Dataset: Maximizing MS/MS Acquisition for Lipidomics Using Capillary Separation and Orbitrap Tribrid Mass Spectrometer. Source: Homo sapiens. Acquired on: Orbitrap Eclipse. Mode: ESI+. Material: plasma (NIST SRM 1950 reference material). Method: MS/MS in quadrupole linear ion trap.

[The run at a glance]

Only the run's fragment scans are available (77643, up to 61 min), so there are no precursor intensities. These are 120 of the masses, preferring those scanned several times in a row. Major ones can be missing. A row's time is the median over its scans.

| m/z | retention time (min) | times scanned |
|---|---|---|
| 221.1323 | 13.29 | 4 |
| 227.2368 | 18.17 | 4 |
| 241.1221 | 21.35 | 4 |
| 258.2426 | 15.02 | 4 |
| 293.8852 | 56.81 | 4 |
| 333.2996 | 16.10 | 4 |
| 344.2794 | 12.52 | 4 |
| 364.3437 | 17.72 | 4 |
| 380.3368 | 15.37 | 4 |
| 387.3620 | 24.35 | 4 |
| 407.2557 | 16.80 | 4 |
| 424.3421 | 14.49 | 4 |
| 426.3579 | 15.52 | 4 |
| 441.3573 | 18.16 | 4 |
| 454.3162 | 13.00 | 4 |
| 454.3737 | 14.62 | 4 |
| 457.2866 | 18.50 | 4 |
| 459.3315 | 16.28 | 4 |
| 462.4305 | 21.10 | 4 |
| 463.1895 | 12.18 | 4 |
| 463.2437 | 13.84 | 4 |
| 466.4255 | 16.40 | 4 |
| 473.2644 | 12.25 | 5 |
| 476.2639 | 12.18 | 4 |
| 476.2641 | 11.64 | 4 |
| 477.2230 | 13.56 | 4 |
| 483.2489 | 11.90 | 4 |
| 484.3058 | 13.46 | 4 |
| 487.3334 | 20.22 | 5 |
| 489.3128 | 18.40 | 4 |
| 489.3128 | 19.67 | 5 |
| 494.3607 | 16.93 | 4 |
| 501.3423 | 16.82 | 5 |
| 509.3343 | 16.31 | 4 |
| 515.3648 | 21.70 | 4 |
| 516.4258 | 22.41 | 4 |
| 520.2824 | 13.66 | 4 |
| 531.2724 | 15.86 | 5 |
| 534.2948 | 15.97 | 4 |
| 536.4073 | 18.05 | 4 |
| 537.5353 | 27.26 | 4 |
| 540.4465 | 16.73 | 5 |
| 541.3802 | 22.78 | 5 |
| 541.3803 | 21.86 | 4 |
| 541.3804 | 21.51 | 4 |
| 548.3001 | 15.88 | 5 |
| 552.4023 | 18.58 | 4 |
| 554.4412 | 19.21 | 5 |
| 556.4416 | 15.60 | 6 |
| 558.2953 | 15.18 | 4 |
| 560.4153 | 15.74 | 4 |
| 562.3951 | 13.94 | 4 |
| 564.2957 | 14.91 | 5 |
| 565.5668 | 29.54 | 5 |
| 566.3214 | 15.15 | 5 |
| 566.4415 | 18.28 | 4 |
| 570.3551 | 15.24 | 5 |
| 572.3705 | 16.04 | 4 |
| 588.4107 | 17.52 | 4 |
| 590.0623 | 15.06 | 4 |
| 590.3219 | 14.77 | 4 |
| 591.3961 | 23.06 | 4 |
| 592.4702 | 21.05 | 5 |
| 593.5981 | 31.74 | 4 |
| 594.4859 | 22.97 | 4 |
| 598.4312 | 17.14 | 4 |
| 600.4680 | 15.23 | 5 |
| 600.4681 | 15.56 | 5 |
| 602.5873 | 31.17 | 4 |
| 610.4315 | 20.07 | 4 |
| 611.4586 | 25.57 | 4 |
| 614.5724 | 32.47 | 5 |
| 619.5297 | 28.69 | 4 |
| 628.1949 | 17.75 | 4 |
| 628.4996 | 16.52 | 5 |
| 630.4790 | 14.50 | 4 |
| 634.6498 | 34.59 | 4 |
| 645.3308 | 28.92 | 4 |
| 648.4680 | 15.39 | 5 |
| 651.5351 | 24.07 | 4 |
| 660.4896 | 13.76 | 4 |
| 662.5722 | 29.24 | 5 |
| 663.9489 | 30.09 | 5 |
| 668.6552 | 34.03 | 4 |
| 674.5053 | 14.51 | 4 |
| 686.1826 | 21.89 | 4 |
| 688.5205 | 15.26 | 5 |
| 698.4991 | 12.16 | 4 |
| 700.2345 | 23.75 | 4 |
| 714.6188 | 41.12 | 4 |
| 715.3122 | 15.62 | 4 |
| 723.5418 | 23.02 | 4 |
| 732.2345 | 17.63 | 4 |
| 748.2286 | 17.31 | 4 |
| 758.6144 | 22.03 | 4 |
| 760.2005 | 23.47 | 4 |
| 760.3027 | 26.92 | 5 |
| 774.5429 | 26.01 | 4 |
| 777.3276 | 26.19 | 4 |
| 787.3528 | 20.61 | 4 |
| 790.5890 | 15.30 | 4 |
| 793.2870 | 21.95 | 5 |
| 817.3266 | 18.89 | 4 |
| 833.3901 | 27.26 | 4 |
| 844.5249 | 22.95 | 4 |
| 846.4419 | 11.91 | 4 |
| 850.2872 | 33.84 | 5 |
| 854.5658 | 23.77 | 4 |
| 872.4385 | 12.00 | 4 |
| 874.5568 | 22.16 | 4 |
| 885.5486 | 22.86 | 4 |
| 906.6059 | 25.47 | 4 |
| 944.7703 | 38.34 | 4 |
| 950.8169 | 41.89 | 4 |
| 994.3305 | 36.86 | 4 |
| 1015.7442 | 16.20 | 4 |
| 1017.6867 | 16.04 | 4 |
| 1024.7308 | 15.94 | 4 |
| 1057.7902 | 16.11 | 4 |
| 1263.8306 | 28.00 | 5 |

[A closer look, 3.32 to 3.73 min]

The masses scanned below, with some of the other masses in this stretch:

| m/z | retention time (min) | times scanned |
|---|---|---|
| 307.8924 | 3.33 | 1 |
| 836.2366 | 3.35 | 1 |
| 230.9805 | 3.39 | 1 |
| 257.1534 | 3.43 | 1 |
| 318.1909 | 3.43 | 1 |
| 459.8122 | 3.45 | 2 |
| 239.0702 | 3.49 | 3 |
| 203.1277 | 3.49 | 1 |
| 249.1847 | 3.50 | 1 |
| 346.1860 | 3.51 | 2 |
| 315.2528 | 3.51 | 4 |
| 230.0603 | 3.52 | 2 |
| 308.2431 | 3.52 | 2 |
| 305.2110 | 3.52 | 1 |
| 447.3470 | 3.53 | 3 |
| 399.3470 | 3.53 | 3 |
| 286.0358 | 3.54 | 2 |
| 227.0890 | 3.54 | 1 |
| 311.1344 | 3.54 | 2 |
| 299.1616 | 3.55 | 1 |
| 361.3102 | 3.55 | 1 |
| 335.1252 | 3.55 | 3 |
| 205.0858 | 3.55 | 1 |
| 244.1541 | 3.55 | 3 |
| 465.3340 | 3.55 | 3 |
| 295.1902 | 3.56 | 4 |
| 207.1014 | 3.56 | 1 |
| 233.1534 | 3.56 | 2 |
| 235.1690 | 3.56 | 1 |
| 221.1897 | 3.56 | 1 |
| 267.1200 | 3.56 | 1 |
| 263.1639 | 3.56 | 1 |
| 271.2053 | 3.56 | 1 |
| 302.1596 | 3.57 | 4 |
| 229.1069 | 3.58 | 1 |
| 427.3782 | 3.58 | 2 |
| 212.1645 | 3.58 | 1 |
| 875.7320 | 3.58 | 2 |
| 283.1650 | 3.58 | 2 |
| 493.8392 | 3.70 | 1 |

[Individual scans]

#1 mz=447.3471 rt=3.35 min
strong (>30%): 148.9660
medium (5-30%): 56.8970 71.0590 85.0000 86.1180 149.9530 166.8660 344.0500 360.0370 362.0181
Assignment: Ion formula probably C28H47O4+. Some main peaks are unassigned, so the spectrum may be mixed.

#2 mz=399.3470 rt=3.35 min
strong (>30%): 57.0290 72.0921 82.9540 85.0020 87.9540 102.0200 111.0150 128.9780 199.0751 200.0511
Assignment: Ion formula probably C24H47O4+. Some main peaks are unassigned, so the spectrum may be mixed.

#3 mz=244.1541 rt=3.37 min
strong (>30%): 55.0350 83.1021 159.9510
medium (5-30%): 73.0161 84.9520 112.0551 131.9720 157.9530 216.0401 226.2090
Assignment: Ion formula probably C12H22NO4+. Some main peaks are unassigned, so the spectrum may be mixed.

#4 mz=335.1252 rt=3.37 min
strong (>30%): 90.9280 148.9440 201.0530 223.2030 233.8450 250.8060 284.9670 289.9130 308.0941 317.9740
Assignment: Ion formula probably C19H20NaO4+. Some main peaks are unassigned, so the spectrum may be mixed.

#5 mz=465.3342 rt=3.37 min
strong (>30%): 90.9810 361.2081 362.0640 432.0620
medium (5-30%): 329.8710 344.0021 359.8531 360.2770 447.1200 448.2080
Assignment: Ion formula probably C26H50KO4+. This ion alone may not settle the call. Some main peaks are unassigned, so the spectrum may be mixed.

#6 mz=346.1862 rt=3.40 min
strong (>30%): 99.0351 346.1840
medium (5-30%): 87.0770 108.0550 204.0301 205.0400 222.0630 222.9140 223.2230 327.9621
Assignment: Formula: undetermined. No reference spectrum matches.

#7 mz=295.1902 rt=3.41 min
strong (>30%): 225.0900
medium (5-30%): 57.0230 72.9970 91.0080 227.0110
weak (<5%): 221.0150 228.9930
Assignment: Likely siloxane background ion. A better scan would help confirm this. (p = 0.93)

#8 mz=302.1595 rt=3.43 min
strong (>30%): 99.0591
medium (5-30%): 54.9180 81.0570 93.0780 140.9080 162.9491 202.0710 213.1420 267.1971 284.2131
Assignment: The ion is C14H24NO6+. A better scan would help confirm this. Some main peaks are unassigned, so the spectrum may be mixed.

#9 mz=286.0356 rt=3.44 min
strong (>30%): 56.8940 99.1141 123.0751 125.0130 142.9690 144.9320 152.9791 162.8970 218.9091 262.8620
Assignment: Formula: undetermined. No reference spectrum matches.

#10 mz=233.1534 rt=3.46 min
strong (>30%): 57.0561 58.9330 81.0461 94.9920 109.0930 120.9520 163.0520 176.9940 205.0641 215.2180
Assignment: Formula: undetermined. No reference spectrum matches.

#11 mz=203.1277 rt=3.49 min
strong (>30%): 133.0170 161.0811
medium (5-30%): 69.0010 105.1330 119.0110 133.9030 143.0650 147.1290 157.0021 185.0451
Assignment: Ion formula probably C10H19O4+. Some main peaks are unassigned, so the spectrum may be mixed.

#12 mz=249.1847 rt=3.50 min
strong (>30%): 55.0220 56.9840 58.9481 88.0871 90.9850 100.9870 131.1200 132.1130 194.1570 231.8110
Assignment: Ion formula probably C16H25O2+. Some main peaks are unassigned, so the spectrum may be mixed.

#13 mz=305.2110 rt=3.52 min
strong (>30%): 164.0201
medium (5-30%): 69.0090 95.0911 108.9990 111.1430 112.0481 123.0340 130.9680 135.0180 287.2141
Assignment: Ion formula probably C19H29O3+. A better scan would help confirm this. Some main peaks are unassigned, so the spectrum may be mixed.

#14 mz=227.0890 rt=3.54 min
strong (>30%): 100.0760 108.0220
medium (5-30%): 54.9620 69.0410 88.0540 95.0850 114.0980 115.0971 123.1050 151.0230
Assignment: Formula: undetermined. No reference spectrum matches.

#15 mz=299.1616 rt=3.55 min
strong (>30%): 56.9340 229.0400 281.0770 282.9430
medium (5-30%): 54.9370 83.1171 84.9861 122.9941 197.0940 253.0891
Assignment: Formula: undetermined. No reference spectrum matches.

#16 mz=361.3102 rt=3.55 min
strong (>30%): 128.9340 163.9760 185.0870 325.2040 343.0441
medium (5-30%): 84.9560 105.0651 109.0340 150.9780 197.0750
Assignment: Formula: undetermined. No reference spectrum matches.

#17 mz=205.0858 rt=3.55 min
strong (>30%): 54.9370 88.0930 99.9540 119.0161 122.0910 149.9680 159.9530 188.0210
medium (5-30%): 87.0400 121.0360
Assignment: Ion formula probably C12H13O3+. A better scan would help confirm this. Some main peaks are unassigned, so the spectrum may be mixed.

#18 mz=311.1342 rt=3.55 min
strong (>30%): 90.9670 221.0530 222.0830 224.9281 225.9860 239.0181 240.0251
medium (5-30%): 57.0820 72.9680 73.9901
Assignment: Likely siloxane background ion. A better scan would help confirm this. (p = 0.93)

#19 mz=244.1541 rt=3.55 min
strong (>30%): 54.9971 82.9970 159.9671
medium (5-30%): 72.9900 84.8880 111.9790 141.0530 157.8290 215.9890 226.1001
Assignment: The ion is C12H22NO4+. A better scan would help confirm this. Some main peaks are unassigned, so the spectrum may be mixed.

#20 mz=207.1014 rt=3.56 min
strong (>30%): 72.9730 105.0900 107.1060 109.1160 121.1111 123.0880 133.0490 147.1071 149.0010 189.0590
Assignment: Ion formula probably C12H15O3+. Some main peaks are unassigned, so the spectrum may be mixed.

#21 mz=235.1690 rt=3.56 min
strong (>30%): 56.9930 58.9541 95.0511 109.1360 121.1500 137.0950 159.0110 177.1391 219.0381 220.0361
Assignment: Ion formula probably C15H23O2+. Some main peaks are unassigned, so the spectrum may be mixed.

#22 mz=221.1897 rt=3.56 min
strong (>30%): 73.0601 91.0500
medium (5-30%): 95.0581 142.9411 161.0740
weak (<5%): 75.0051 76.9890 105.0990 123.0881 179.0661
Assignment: Ion formula probably C15H25O+. A better scan would help confirm this. Some main peaks are unassigned, so the spectrum may be mixed.

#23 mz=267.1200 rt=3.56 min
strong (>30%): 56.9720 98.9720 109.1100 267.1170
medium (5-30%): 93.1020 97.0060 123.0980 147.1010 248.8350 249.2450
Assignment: Formula: undetermined. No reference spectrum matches.

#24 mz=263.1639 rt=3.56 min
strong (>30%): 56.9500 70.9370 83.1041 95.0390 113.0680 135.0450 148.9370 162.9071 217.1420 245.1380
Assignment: Formula: undetermined. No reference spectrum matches.

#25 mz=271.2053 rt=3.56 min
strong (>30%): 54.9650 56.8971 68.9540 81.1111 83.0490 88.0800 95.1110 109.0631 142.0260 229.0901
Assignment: Ion formula probably C19H27O+. This spectrum alone may not be enough to confirm it. Some main peaks are unassigned, so the spectrum may be mixed.

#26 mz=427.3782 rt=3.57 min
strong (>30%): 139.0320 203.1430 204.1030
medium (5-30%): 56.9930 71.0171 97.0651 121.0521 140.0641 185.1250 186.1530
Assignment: The ion is C26H51O4+. A better scan would help confirm this. Some main peaks are unassigned, so the spectrum may be mixed.

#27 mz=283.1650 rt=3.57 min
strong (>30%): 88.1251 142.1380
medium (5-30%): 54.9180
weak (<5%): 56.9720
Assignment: Ion formula probably C14H23N2O4+. A better scan would help confirm this. Some main peaks are unassigned, so the spectrum may be mixed.

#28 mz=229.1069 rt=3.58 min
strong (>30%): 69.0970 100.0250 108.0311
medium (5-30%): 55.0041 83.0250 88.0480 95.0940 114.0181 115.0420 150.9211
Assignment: Formula: undetermined. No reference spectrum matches.

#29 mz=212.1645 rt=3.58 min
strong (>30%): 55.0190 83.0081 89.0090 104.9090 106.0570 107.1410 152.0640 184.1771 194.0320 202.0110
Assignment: Ion formula probably C12H22NO2+.

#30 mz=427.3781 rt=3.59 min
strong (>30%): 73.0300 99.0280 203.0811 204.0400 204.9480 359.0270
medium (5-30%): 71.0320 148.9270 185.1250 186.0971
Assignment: Ion formula probably C26H51O4+. A better scan would help confirm this. Some main peaks are unassigned, so the spectrum may be mixed.

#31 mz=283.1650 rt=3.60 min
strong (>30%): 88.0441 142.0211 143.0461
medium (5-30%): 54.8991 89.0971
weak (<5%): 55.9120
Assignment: Ion formula probably C14H23N2O4+. A better scan would help confirm this. Some main peaks are unassigned, so the spectrum may be mixed.

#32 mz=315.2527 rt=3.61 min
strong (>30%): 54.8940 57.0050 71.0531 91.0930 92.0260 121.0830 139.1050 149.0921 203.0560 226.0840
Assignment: Ion formula probably C18H35O4+. A better scan would help confirm this. Some main peaks are unassigned, so the spectrum may be mixed.

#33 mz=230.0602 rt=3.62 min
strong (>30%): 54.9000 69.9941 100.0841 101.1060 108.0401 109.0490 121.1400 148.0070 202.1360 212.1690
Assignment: Formula: undetermined. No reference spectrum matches.

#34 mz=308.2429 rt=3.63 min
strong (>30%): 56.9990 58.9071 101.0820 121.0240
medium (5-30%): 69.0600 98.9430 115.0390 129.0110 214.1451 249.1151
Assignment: Formula: undetermined. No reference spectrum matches.

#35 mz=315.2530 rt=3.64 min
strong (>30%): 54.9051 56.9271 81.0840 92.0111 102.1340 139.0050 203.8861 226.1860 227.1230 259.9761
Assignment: Ion formula probably C18H35O4+. A better scan would help confirm this. Some main peaks are unassigned, so the spectrum may be mixed.

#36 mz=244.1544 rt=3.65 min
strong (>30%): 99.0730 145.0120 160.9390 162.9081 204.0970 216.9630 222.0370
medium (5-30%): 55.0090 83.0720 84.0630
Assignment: Ion formula probably C12H22NO4+. Some main peaks are unassigned, so the spectrum may be mixed.

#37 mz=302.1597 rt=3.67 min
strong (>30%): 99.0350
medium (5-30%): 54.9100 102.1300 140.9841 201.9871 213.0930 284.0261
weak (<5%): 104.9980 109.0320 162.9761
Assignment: The ion is C14H24NO6+. A better scan would help confirm this. Some main peaks are unassigned, so the spectrum may be mixed.

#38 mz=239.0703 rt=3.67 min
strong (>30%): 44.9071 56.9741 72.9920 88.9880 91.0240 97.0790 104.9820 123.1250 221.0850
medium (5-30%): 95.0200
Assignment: Formula: undetermined. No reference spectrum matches.

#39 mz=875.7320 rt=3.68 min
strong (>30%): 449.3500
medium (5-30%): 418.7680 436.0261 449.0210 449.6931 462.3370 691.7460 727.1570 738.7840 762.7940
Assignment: Ion formula probably C52H100NaO8+. This ion alone may not settle the call.

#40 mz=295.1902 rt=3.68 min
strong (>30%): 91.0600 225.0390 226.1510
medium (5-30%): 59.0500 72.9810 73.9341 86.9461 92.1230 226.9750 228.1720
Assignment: Likely siloxane background ion. A better scan would help confirm this. (p = 0.93)

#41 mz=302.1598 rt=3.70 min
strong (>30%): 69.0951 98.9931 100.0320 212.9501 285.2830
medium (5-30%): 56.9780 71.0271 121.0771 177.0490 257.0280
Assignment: The ion is C14H24NO6+. A better scan would help confirm this. Some main peaks are unassigned, so the spectrum may be mixed.

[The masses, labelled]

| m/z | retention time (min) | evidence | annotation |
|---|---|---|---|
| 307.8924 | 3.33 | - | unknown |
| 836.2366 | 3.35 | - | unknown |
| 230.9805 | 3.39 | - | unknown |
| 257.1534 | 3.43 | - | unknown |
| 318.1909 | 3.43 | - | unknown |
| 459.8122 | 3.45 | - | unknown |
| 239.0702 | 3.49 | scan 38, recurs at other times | unknown (perhaps background, or a peak's tail) |
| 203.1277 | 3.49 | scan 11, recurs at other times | tentatively C10H19O4+ (the spectrum may be mixed) (perhaps background, or a peak's tail) |
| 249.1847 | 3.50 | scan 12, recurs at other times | tentatively C16H25O2+ (the spectrum may be mixed) (perhaps background, or a peak's tail) |
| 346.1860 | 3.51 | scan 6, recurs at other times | unknown (perhaps background, or a peak's tail) |
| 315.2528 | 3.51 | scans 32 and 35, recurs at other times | tentatively C18H35O4+ (the spectrum may be mixed) (perhaps background, or a peak's tail) |
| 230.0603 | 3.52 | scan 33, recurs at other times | unknown (perhaps background, or a peak's tail) |
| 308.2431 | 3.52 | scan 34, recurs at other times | unknown (perhaps background, or a peak's tail) |
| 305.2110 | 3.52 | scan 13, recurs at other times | tentatively C19H29O3+ (the spectrum may be mixed) (perhaps background, or a peak's tail) |
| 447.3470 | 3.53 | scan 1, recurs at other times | tentatively C28H47O4+ (the spectrum may be mixed) (perhaps background, or a peak's tail) |
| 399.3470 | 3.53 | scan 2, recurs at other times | tentatively C24H47O4+ (the spectrum may be mixed) (perhaps background, or a peak's tail) |
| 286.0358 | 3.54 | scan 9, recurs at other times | unknown (perhaps background, or a peak's tail) |
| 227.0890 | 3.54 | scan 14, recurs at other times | unknown (perhaps background, or a peak's tail) |
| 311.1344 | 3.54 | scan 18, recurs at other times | probably a siloxane background ion (perhaps background, or a peak's tail) |
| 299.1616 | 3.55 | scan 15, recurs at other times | unknown (perhaps background, or a peak's tail) |
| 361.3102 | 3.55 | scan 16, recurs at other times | unknown (perhaps background, or a peak's tail) |
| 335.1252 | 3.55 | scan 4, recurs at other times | tentatively C19H20NaO4+ (the spectrum may be mixed) (perhaps background, or a peak's tail) |
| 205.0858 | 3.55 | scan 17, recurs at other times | tentatively C12H13O3+ (the spectrum may be mixed) (perhaps background, or a peak's tail) |
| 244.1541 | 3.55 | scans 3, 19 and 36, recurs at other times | tentatively C12H22NO4+ (the spectrum may be mixed) (perhaps background, or a peak's tail) |
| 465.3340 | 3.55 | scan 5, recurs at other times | tentatively C26H50KO4+ (the spectrum may be mixed) (perhaps background, or a peak's tail) |
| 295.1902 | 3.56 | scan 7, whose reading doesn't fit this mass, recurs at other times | unknown (perhaps background, or a peak's tail) |
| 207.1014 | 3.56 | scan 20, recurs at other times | tentatively C12H15O3+ (the spectrum may be mixed) (perhaps background, or a peak's tail) |
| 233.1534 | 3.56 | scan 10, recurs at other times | unknown (perhaps background, or a peak's tail) |
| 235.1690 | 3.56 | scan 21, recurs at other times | tentatively C15H23O2+ (the spectrum may be mixed) (perhaps background, or a peak's tail) |
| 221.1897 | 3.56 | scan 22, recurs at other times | tentatively C15H25O+ (the spectrum may be mixed) (perhaps background, or a peak's tail) |
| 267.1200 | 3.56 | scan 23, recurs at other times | unknown (perhaps background, or a peak's tail) |
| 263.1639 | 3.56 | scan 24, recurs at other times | unknown (perhaps background, or a peak's tail) |
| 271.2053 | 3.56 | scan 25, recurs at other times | tentatively C19H27O+ (the spectrum may be mixed) (perhaps background, or a peak's tail) |
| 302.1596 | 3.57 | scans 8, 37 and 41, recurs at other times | probably C14H24NO6+ (the spectrum may be mixed) (perhaps background, or a peak's tail) |
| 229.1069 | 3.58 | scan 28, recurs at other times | unknown (perhaps background, or a peak's tail) |
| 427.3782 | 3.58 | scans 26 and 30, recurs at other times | probably C26H51O4+ (the spectrum may be mixed) (perhaps background, or a peak's tail) |
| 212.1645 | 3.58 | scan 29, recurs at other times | tentatively C12H22NO2+ (perhaps background, or a peak's tail) |
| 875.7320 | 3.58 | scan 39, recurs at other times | tentatively C52H100NaO8+ (perhaps background, or a peak's tail) |
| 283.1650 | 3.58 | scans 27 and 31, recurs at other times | tentatively C14H23N2O4+ (the spectrum may be mixed) (perhaps background, or a peak's tail) |
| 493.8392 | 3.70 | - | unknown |